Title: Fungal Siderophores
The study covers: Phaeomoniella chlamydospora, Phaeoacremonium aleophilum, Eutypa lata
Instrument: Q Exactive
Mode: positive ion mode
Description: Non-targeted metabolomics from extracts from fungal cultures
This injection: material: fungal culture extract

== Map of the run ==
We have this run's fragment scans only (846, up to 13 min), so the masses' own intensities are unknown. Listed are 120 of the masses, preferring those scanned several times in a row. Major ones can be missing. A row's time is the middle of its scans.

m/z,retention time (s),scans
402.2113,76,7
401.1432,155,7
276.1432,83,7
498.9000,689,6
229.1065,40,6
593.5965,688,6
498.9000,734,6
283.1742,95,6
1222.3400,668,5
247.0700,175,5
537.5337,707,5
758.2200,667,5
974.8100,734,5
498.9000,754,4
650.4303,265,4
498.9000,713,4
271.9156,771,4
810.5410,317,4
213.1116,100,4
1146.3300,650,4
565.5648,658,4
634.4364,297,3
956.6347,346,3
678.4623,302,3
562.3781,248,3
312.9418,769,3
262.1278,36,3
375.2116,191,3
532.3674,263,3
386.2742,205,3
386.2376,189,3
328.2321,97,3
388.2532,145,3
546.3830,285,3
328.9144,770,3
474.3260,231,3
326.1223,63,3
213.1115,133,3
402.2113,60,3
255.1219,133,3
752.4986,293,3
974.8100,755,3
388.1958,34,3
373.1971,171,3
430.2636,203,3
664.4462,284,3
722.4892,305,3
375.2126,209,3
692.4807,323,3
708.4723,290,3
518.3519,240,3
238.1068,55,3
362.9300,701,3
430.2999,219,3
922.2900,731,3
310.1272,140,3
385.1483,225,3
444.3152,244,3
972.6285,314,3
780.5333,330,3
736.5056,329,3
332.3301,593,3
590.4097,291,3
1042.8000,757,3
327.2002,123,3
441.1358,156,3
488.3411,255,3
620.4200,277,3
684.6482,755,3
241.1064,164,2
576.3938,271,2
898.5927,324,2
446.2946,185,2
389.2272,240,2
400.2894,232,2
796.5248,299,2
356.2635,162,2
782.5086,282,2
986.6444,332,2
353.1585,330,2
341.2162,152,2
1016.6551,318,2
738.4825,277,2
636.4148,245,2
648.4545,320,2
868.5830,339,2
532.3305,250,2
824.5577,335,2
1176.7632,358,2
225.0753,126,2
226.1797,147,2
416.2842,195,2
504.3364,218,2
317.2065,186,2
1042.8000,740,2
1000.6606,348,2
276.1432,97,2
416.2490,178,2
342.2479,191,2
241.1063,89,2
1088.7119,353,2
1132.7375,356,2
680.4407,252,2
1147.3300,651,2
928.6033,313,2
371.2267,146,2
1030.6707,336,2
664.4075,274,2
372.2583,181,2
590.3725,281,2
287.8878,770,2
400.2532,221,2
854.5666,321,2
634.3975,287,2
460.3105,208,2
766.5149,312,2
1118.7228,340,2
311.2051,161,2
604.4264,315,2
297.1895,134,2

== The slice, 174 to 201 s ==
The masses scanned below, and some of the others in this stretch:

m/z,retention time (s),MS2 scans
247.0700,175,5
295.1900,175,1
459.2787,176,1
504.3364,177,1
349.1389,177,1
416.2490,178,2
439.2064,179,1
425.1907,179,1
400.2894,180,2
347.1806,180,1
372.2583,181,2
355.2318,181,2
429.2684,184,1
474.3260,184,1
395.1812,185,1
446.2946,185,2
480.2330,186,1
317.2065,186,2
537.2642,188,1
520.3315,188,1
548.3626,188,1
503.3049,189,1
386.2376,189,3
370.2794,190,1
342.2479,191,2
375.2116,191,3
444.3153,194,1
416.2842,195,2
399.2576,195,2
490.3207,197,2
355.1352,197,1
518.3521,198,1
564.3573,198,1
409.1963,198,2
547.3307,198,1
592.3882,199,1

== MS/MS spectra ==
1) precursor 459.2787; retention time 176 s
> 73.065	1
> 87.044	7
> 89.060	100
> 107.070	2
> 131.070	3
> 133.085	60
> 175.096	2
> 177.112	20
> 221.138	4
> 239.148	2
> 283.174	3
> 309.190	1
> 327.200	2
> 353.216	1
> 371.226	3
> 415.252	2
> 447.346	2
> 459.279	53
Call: Level 3: C20H42O11 | [M+H]+ | decaethylene glycol or isomer | OCCOCCOCCOCCOCCOCCOCCOCCOCCOCCO. Class: Organic oxygen compounds > Organooxygen compounds.
Peak assignments:
  87.044: C4H7O2+
  89.060: C4H9O2+
  107.070: C4H11O3+
  131.070: C6H11O3+
  175.096: C8H15O4+
  221.138: C10H21O5+
  239.148: C10H23O6+
  283.174: C12H27O7+ (loss of C8H16O4)
  309.190: C14H29O7+ (loss of C6H14O4)
  353.216: C16H33O8+ (loss of C4H10O3)
  371.226: C16H35O9+ (loss of C4H8O2)
  415.252: C18H39O10+ (loss of C2H4O)
  459.279: precursor

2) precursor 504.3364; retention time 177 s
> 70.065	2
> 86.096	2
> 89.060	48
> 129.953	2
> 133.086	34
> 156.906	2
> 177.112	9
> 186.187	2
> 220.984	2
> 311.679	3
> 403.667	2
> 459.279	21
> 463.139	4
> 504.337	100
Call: [M+NH4]+ of C22H46O11; a weak lead is OCCOCCOCCOCCOCCCCOCCOCCOCCOCCOCCO or something close to it. Class: Organooxygen compounds.
Peak assignments:
  89.060: C4H9O2+
  459.279: C20H43O11+ (loss of C2H7N)
  504.337: precursor

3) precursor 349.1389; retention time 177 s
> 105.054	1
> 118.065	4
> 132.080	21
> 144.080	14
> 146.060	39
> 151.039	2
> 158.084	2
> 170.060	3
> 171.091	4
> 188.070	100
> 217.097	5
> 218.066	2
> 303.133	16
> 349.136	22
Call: C17H21N2O6+; most likely C17H20N2O6 as [M+H]+. No structure assigned. Class: Carboxylic acids and derivatives.
Peak assignments:
  118.065: C8H8N+
  132.080: C9H10N+
  144.080: C10H10N+
  146.060: C9H8NO+
  188.070: C11H10NO2+ (loss of C6H11NO4)
  217.097: C12H13N2O2+ (loss of C5H8O4)
  303.133: C16H19N2O4+ (loss of CH2O2)
  349.136: precursor

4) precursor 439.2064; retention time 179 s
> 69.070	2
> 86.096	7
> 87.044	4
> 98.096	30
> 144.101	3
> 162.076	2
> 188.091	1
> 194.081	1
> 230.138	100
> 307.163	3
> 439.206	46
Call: Formula candidates: C21H31N2O8+ 0.63. If C21H31N2O8+: peaks explained: 230.138 C11H20NO4+, 98.096 C6H12N+, 87.044 C4H7O2+, 86.096 C5H12N+.

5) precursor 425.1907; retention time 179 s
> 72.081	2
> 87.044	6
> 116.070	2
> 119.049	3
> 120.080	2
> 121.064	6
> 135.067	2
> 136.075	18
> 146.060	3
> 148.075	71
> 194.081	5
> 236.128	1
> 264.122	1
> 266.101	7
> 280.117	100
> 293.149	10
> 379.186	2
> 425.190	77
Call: C20H29N2O8+; most likely C20H28N2O8 as [M+H]+. No structure assigned.
Peak assignments:
  87.044: C4H7O2+
  121.064: C8H9O+
  136.075: C8H10NO+
  148.075: C9H10NO+
  194.081: C10H12NO3+
  266.101: C13H16NO5+ (loss of C7H13NO3)
  280.117: C14H18NO5+ (loss of C6H11NO3)
  293.149: C15H21N2O4+ (loss of C5H8O4)
  425.190: precursor

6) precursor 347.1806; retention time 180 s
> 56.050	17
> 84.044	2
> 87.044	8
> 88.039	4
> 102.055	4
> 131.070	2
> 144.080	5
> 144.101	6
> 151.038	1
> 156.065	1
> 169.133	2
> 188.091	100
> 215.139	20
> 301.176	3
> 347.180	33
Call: C15H27N2O7+; most likely C15H26N2O7 as [M+H]+. No structure assigned. Class: Carboxylic acids and derivatives.
Peak assignments:
  56.050: C3H6N+
  87.044: C4H7O2+
  144.080: C10H10N+
  144.101: C7H14NO2+
  188.091: C8H14NO4+ (loss of C7H13NO3)
  215.139: C10H19N2O3+ (loss of C5H8O4)
  347.180: precursor

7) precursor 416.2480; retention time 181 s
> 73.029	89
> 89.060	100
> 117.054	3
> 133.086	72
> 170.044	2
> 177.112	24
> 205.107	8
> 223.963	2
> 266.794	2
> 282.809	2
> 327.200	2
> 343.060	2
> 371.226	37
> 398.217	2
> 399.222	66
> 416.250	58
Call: C17H38NO10+; most likely C17H34O10 as [M+NH4]+. No structure assigned. Class: Carboxylic acids and derivatives.
Peak assignments:
  73.029: C3H5O2+
  89.060: C4H9O2+
  205.107: C9H17O5+
  371.226: C16H35O9+ (loss of CH3NO)
  399.222: C17H35O10+ (loss of NH3)
  416.250: precursor
Possible structures for C17H34O10 [M+NH4]+ (probability):
  O=COCCOCCOCCOCCOCCOCCOCCOCCO (in silico), p=0.21
  none of these, p=0.79

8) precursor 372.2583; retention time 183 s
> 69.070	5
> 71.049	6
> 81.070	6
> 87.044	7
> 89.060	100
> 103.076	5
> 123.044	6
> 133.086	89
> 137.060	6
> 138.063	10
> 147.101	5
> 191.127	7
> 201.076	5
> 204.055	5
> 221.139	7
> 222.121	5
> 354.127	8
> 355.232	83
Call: C16H38NO8+; most likely C16H34O8 as [M+NH4]+. No structure assigned. Class: Organooxygen compounds.
Peak assignments:
  69.070: C5H9+
  71.049: C4H7O+
  81.070: C6H9+
  87.044: C4H7O2+
  89.060: C4H9O2+
  103.076: C5H11O2+
  123.044: C7H7O2+
  137.060: C8H9O2+
  147.101: C7H15O3+
  191.127: C9H19O4+
  201.076: C9H13O5+
  355.232: C16H35O8+ (loss of NH3)
Possible structures for C16H34O8 [M+NH4]+ (probability):
  COCCOCCOCCOCCOCCOCCOCCOC, p=0.08
  CC(O)COC(C)COCCOCCOCCOCCOCCO (in silico), p=0.06
  OCCCOCCOCCOCCOCCOCCOCCCO, p=0.04
  none of these, p=0.82

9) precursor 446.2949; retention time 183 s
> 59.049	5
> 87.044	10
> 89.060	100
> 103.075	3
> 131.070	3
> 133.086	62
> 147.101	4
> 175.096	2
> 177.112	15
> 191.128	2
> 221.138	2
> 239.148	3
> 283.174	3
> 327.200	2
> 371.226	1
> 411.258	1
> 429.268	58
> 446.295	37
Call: C19H44NO10+; most likely C19H40O10 as [M+NH4]+. No structure assigned. Class: Organooxygen compounds.
Peak assignments:
  59.049: C3H7O+
  87.044: C4H7O2+
  89.060: C4H9O2+
  429.268: C19H41O10+ (loss of NH3)
  446.295: precursor
Possible structures for C19H40O10 [M+NH4]+ (probability):
  CC(O)COCCOCCOCCOCCOCCOCCOCCOCCO, p=0.27
  CC(CO)OCCOCCOCCOCCOCCOCCOCCOCCO (in silico), p=0.09
  nonaethylene glycol monomethyl ether, COCCOCCOCCOCCOCCOCCOCCOCCOCCO, p=0.07
  OCCCOCCOCCOCCOCCOCCOCCOCCOCCO (in silico), p=0.04
  none of these, p=0.53

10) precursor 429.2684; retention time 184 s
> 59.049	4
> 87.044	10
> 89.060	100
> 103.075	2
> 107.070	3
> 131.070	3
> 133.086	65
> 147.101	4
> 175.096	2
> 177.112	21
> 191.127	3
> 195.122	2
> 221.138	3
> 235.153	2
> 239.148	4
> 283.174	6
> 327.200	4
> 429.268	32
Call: Elutes with scan 9, and the two masses fit one molecule, C19H40O10, as [M+NH4]+ there and [M+H]+ here. The ion is then C19H41O10+.
Peak assignments:
  87.044: C4H7O2+
  89.060: C4H9O2+
  103.075: C5H11O2+
  107.070: C4H11O3+
  131.070: C6H11O3+
  147.101: C7H15O3+
  175.096: C8H15O4+
  191.127: C9H19O4+
  195.122: C8H19O5+
  221.138: C10H21O5+
  235.153: C11H23O5+ (loss of C8H18O5)
  239.148: C10H23O6+ (loss of C9H18O4)
  283.174: C12H27O7+ (loss of C7H14O3)
  327.200: C14H31O8+ (loss of C5H10O2)
  429.268: precursor

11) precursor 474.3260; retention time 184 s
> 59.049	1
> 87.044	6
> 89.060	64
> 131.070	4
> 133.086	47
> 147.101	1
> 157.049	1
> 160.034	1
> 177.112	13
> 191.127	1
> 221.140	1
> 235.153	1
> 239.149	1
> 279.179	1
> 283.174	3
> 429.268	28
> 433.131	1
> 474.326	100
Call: C21H48NO10+; most likely C21H44O10 as [M+NH4]+. No structure assigned.
Peak assignments:
  87.044: C4H7O2+
  89.060: C4H9O2+
  131.070: C6H11O3+
  283.174: C12H27O7+ (loss of C9H21NO3)
  429.268: C19H41O10+ (loss of C2H7N)
  474.326: precursor
Possible structures for C21H44O10 [M+NH4]+ (probability):
  CCCOCCOCCOCCOCCOCCOCCOCCOCCOCCO, p=0.10
  CC(O)COC(C)COC(C)COCCOCCOCCOCCOCCOCCO (in silico), p=0.08
  CC(CO)OCC(C)OCC(C)OCCOCCOCCOCCOCCOCCO (in silico), p=0.07
  CC(C)OCCOCCOCCOCCOCCOCCOCCOCCOCCO, p=0.03
  none of these, p=0.72

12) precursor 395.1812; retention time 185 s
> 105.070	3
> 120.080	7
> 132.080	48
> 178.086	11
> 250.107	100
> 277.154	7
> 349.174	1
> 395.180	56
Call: Fragments with one fitting formula: 132.080 C9H10N+, 120.080 C8H10N+. Formula candidates: C19H27N2O7+ 0.44.

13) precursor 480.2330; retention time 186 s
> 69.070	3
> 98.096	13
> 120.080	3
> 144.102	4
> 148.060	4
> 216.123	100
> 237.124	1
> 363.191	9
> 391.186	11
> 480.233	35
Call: C23H34N3O8+; most likely C23H33N3O8 as [M+H]+. No structure assigned. Class: Carboxylic acids and derivatives. A better scan would help confirm this.
Peak assignments:
  98.096: C6H12N+
  216.123: C10H18NO4+
  363.191: C19H27N2O5+ (loss of C4H7NO3)
  391.186: C20H27N2O6+ (loss of C3H7NO2)
  480.233: precursor
Possible structures for C23H33N3O8 [M+H]+ (probability):
  CC(C)CC(NCC(=O)C(O)C(O)C(O)CO)C(=O)NC(Cc1c[nH]c2ccccc12)C(=O)O (in silico), p=0.12
  CCC(C)C(NCC(=O)C(O)C(O)C(O)CO)C(=O)NC(Cc1c[nH]c2ccccc12)C(=O)O (in silico), p=0.04
  none of these, p=0.84

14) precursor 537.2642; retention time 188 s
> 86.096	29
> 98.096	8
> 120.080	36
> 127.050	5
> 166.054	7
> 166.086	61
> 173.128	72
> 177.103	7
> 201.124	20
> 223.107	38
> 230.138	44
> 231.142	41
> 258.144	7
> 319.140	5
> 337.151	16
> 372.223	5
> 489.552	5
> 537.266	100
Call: Fragments with one fitting formula: 173.128 C8H17N2O2+, 127.050 C5H7N2O2+, 120.080 C8H10N+, 98.096 C6H12N+, 86.096 C5H12N+. Possible markers: 120.080 (phenylalanine immonium), 86.096 (leucine or isoleucine immonium).

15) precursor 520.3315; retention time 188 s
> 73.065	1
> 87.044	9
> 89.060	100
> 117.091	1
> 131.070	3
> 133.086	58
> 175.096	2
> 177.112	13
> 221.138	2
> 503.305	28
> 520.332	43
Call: Neutral formula C22H46O12 ([M+NH4]+); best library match undecaethylene glycol, SMILES C(CO)OCCOCCOCCOCCOCCOCCOCCOCCOCCOCCO. Class: Organic oxygen compounds > Organooxygen compounds.
Peak assignments:
  73.065: C4H9O+
  87.044: C4H7O2+
  89.060: C4H9O2+ (piece *CCOCCO)
  131.070: C6H11O3+
  175.096: C8H15O4+
  221.138: C10H21O5+ (piece *CCOCCOCCOCCOCCO)
  503.305: C22H47O12+ (loss of NH3)
  520.332: precursor

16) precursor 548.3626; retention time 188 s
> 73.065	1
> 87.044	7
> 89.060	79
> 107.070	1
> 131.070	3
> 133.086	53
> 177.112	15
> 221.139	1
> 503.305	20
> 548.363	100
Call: C24H54NO12+; most likely C24H50O12 as [M+NH4]+. No structure assigned. Class: Organooxygen compounds.
Peak assignments:
  87.044: C4H7O2+
  89.060: C4H9O2+
  503.305: C22H47O12+ (loss of C2H7N)
  548.363: precursor
Possible structures for C24H50O12 [M+NH4]+ (probability):
  CCOCCOCCOCCOCCOCCOCCOCCOCCOCCOCCOCCO (in silico), p=0.13
  none of these, p=0.87

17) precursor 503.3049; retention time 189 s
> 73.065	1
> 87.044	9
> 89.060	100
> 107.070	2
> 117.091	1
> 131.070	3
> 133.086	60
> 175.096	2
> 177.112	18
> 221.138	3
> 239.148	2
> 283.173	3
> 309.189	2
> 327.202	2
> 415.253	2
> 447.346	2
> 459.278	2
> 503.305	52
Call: Elutes with scan 15, and together they fit one molecule, C22H46O12, as [M+NH4]+ there and [M+H]+ here. undecaethylene glycol, C22H46O12, [M+H]+, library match (level 2). SMILES OCCOCCOCCOCCOCCOCCOCCOCCOCCOCCOCCO.
Peak assignments:
  87.044: C4H7O2+
  89.060: C4H9O2+ (piece *CCOCCO)
  107.070: C4H11O3+ (piece *OCCOCCO)
  117.091: C6H13O2+
  131.070: C6H11O3+
  175.096: C8H15O4+
  221.138: C10H21O5+ (piece *CCOCCOCCOCCOCCO)
  239.148: C10H23O6+ (piece *OCCOCCOCCOCCOCCO)
  503.305: precursor

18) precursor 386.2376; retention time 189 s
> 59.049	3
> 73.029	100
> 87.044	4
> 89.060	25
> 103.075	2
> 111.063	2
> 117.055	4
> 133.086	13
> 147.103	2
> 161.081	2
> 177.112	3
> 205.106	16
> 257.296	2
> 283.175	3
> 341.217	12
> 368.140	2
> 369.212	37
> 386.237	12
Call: C16H36NO9+; most likely C16H32O9 as [M+NH4]+. No structure assigned. Class: Carboxylic acids and derivatives.
Peak assignments:
  73.029: C3H5O2+
  87.044: C4H7O2+
  89.060: C4H9O2+
  205.106: C9H17O5+
  341.217: C15H33O8+ (loss of CH3NO)
  369.212: C16H33O9+ (loss of NH3)
  386.237: precursor
Possible structures for C16H32O9 [M+NH4]+ (probability):
  COCCOCCOCCOCCOCCOCCOCCOC=O, p=0.43
  none of these, p=0.57

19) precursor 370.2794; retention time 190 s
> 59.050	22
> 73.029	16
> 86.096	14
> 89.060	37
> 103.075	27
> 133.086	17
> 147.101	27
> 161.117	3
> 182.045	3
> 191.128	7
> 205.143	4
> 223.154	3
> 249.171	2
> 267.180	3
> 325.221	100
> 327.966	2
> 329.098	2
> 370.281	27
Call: Tentative composition C17H40NO7+.
Peak assignments:
  59.050: C3H7O+
  73.029: C3H5O2+
  89.060: C4H9O2+
  103.075: C5H11O2+
  147.101: C7H15O3+
  191.128: C9H19O4+
  325.221: C15H33O7+ (loss of C2H7N)
  370.281: precursor
Possible structures for C17H36O7 [M+NH4]+ (probability):
  CCCCOCCOCCOCCOCCOCCOCCOC, p=0.18
  COCCOCCOCCOCCOCCOCCOC(C)(C)C, p=0.03
  none of these, p=0.79

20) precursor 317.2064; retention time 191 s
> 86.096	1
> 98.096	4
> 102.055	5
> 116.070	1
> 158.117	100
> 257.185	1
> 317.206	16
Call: C15H29N2O5+; most likely C15H28N2O5 as [M+H]+. No structure assigned. Class: Carboxylic acids and derivatives.
Peak assignments:
  102.055: C4H8NO2+
  158.117: C8H16NO2+ (loss of C7H13NO3)
  317.206: precursor

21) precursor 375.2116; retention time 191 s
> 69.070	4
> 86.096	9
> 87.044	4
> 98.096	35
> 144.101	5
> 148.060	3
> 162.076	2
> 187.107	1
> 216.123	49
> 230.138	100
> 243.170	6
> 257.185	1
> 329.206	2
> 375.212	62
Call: C17H31N2O7+; most likely C17H30N2O7 as [M+H]+. No structure assigned. Class: Carboxylic acids and derivatives.
Peak assignments:
  86.096: C5H12N+
  98.096: C6H12N+
  144.101: C7H14NO2+
  216.123: C10H18NO4+ (loss of C7H13NO3)
  230.138: C11H20NO4+ (loss of C6H11NO3)
  243.170: C12H23N2O3+ (loss of C5H8O4)
  375.212: precursor

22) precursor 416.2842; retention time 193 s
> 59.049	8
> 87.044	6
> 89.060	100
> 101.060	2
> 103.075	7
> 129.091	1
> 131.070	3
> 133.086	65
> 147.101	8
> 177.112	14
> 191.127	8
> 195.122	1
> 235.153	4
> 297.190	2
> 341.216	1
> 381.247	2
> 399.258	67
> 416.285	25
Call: C18H42NO9+; most likely C18H38O9 as [M+NH4]+. No structure assigned. Class: Organooxygen compounds.
Peak assignments:
  59.049: C3H7O+
  87.044: C4H7O2+
  89.060: C4H9O2+
  103.075: C5H11O2+
  147.101: C7H15O3+
  191.127: C9H19O4+
  399.258: C18H39O9+ (loss of NH3)
  416.285: precursor
Possible structures for C18H38O9 [M+NH4]+ (probability):
  CC(O)COC(C)COCCOCCOCCOCCOCCOCCO (in silico), p=0.13
  COCCOCCOCCOCCOCCOCCOCCOCCCO, p=0.05
  COCCOCCOCCOCCOCCOCCOCCOCCOC, p=0.05
  CC(CO)OCC(C)OCCOCCOCCOCCOCCOCCO (in silico), p=0.03
  none of these, p=0.74

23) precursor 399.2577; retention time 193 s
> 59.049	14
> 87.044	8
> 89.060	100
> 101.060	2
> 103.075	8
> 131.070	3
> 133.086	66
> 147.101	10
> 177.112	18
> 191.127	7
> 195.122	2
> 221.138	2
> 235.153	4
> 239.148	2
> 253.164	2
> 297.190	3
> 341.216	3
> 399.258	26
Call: Comes out with scan 22, and the two masses fit one molecule, C18H38O9, as [M+NH4]+ there and [M+H]+ here. So this ion is probably C18H39O9+.
Peak assignments:
  59.049: C3H7O+
  87.044: C4H7O2+
  89.060: C4H9O2+
  103.075: C5H11O2+
  147.101: C7H15O3+
  191.127: C9H19O4+
  399.258: precursor

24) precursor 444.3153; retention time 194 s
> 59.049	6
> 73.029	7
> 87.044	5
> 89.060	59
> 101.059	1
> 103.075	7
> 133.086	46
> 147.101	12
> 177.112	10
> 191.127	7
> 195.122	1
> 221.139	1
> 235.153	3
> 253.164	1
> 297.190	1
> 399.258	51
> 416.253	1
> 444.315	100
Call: Tentative composition C20H46NO9+. Class: Organooxygen compounds.
Peak assignments:
  59.049: C3H7O+
  73.029: C3H5O2+
  87.044: C4H7O2+
  89.060: C4H9O2+
  103.075: C5H11O2+
  147.101: C7H15O3+
  191.127: C9H19O4+
  235.153: C11H23O5+
  399.258: C18H39O9+ (loss of C2H7N)
  444.315: precursor

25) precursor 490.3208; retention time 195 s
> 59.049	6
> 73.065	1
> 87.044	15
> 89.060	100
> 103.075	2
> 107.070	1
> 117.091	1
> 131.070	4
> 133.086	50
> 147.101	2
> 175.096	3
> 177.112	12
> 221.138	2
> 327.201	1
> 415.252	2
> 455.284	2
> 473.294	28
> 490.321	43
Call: [M+NH4]+ of C21H44O11, probably COCCOCCOCCOCCOCCOCCOCCOCCOCCOCCO. Class: Organooxygen compounds.
Peak assignments:
  59.049: C3H7O+
  87.044: C4H7O2+
  89.060: C4H9O2+
  131.070: C6H11O3+
  473.294: C21H45O11+ (loss of NH3)
  490.321: precursor
Possible structures for C21H44O11 [M+NH4]+ (probability):
  COCCOCCOCCOCCOCCOCCOCCOCCOCCOCCO, p=0.72
  none of these, p=0.28

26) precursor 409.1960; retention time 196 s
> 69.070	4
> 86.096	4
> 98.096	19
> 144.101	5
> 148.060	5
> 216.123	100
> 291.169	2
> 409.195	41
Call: Tentative composition C20H29N2O7+. Another ion of the same compound would help confirm this.
Peak assignments:
  69.070: C5H9+
  86.096: C5H12N+
  98.096: C6H12N+
  144.101: C7H14NO2+
  148.060: C5H10NO4+
  216.123: C10H18NO4+ (loss of C10H11NO3)
  409.195: precursor

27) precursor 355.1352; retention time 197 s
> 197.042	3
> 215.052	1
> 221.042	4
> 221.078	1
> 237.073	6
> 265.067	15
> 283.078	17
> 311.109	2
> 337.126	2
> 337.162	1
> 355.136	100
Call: C15H24NaO8+; most likely C15H24O8 as [M+Na]+. No structure assigned.
Peak assignments:
  197.042: C7H10NaO5+ (loss of C8H14O3)
  215.052: C7H12NaO6+ (loss of C8H12O2)
  221.042: C9H10NaO5+ (loss of C6H14O3)
  221.078: C10H14NaO4+ (loss of C5H10O4)
  237.073: C10H14NaO5+ (loss of C5H10O3)
  265.067: C11H14NaO6+ (loss of C4H10O2)
  283.078: C11H16NaO7+ (loss of C4H8O)
  311.109: C13H20NaO7+ (loss of C2H4O)
  337.126: C15H22NaO7+ (loss of H2O)
  355.136: precursor

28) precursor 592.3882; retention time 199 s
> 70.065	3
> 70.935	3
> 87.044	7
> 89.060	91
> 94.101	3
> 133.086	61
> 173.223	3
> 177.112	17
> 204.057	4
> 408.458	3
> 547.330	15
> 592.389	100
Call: [M+NH4]+ of C26H54O13; a weak lead is OCCOCCOCCOCCOCCOCCCCOCCOCCOCCOCCOCCOCCO or something close to it. Class: Organooxygen compounds.
Peak assignments:
  87.044: C4H7O2+
  89.060: C4H9O2+
  547.330: C24H51O13+ (loss of C2H7N)
  592.389: precursor

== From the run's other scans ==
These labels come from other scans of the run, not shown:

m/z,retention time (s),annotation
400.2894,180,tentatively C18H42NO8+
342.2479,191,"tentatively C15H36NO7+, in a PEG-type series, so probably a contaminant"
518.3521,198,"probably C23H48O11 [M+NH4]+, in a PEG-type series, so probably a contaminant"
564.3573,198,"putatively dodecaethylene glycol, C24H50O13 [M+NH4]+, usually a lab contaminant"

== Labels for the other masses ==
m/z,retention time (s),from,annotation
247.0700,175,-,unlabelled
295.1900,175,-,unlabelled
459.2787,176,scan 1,"tentatively decaethylene glycol or an isomer, C20H42O11 [M+H]+, usually a lab contaminant"
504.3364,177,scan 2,"tentatively OCCOCCOCCOCCOCCCCOCCOCCOCCOCCOCCO or an isomer, C22H46O11 [M+NH4]+, usually a lab contaminant"
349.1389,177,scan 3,probably C17H20N2O6 [M+H]+
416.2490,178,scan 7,probably C17H34O10 [M+NH4]+
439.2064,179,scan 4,unlabelled
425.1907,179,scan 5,probably C20H28N2O8 [M+H]+
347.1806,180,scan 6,probably C15H26N2O7 [M+H]+
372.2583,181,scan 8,"probably C16H34O8 [M+NH4]+, in a PEG-type series, so probably a contaminant"
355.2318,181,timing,"probably [M+H]+ of the molecule that gives 372.2583 (C16H34O8), in a PEG-type series, so probably a contaminant"
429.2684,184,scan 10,probably C19H40O10 [M+H]+
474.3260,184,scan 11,"probably C21H44O10 [M+NH4]+, in a PEG-type series, so probably a contaminant"
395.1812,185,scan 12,unlabelled
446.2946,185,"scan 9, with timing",probably [M+NH4]+ of the molecule that gives 429.2684 (C19H40O10)
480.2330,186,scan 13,probably C23H33N3O8 [M+H]+
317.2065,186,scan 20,probably C15H28N2O5 [M+H]+
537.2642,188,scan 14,unlabelled
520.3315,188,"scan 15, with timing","probably [M+NH4]+ of the molecule that gives 503.3049 (putatively undecaethylene glycol), usually a lab contaminant"
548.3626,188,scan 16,"probably C24H50O12 [M+NH4]+, in a PEG-type series, so probably a contaminant"
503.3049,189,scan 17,"putatively undecaethylene glycol, C22H46O12 [M+H]+, usually a lab contaminant"
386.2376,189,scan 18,"probably C16H32O9 [M+NH4]+, in a PEG-type series, so probably a contaminant"
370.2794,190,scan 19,tentatively C17H40NO7+
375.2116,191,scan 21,probably C17H30N2O7 [M+H]+
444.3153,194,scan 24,tentatively C20H46NO9+
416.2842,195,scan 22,"probably C18H38O9 [M+NH4]+, in a PEG-type series, so probably a contaminant"
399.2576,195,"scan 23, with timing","probably [M+H]+ of the molecule that gives 416.2842 (C18H38O9), in a PEG-type series, so probably a contaminant"
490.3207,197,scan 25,"likely COCCOCCOCCOCCOCCOCCOCCOCCOCCOCCO, C21H44O11 [M+NH4]+, usually a lab contaminant"
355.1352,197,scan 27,probably C15H24O8 [M+Na]+
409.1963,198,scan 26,tentatively C20H29N2O7+
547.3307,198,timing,"probably [M+H]+ of the molecule that gives 564.3573 (putatively dodecaethylene glycol), usually a lab contaminant"
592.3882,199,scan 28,"tentatively OCCOCCOCCOCCOCCOCCCCOCCOCCOCCOCCOCCOCCO or an isomer, C26H54O13 [M+NH4]+, usually a lab contaminant"

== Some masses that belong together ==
- At 181 s, 2 masses probably come from one molecule, C16H34O8, in a PEG-type series, so probably a contaminant: 372.2583 [M+NH4]+ and 355.2318 [M+H]+.
- At 184 s, 2 masses probably come from one molecule, C19H40O10: 429.2684 [M+H]+ and 446.2946 [M+NH4]+.
- At 189 s, 2 masses probably come from one molecule, putatively undecaethylene glycol (C22H46O12), usually a lab contaminant: 503.3049 [M+H]+ and 520.3315 [M+NH4]+.
- At 195 s, 2 masses probably come from one molecule, C18H38O9, in a PEG-type series, so probably a contaminant: 416.2842 [M+NH4]+ and 399.2576 [M+H]+.
- At 198 s, 2 masses probably come from one molecule, putatively dodecaethylene glycol (C24H50O13), usually a lab contaminant: 564.3573 [M+NH4]+ and 547.3307 [M+H]+.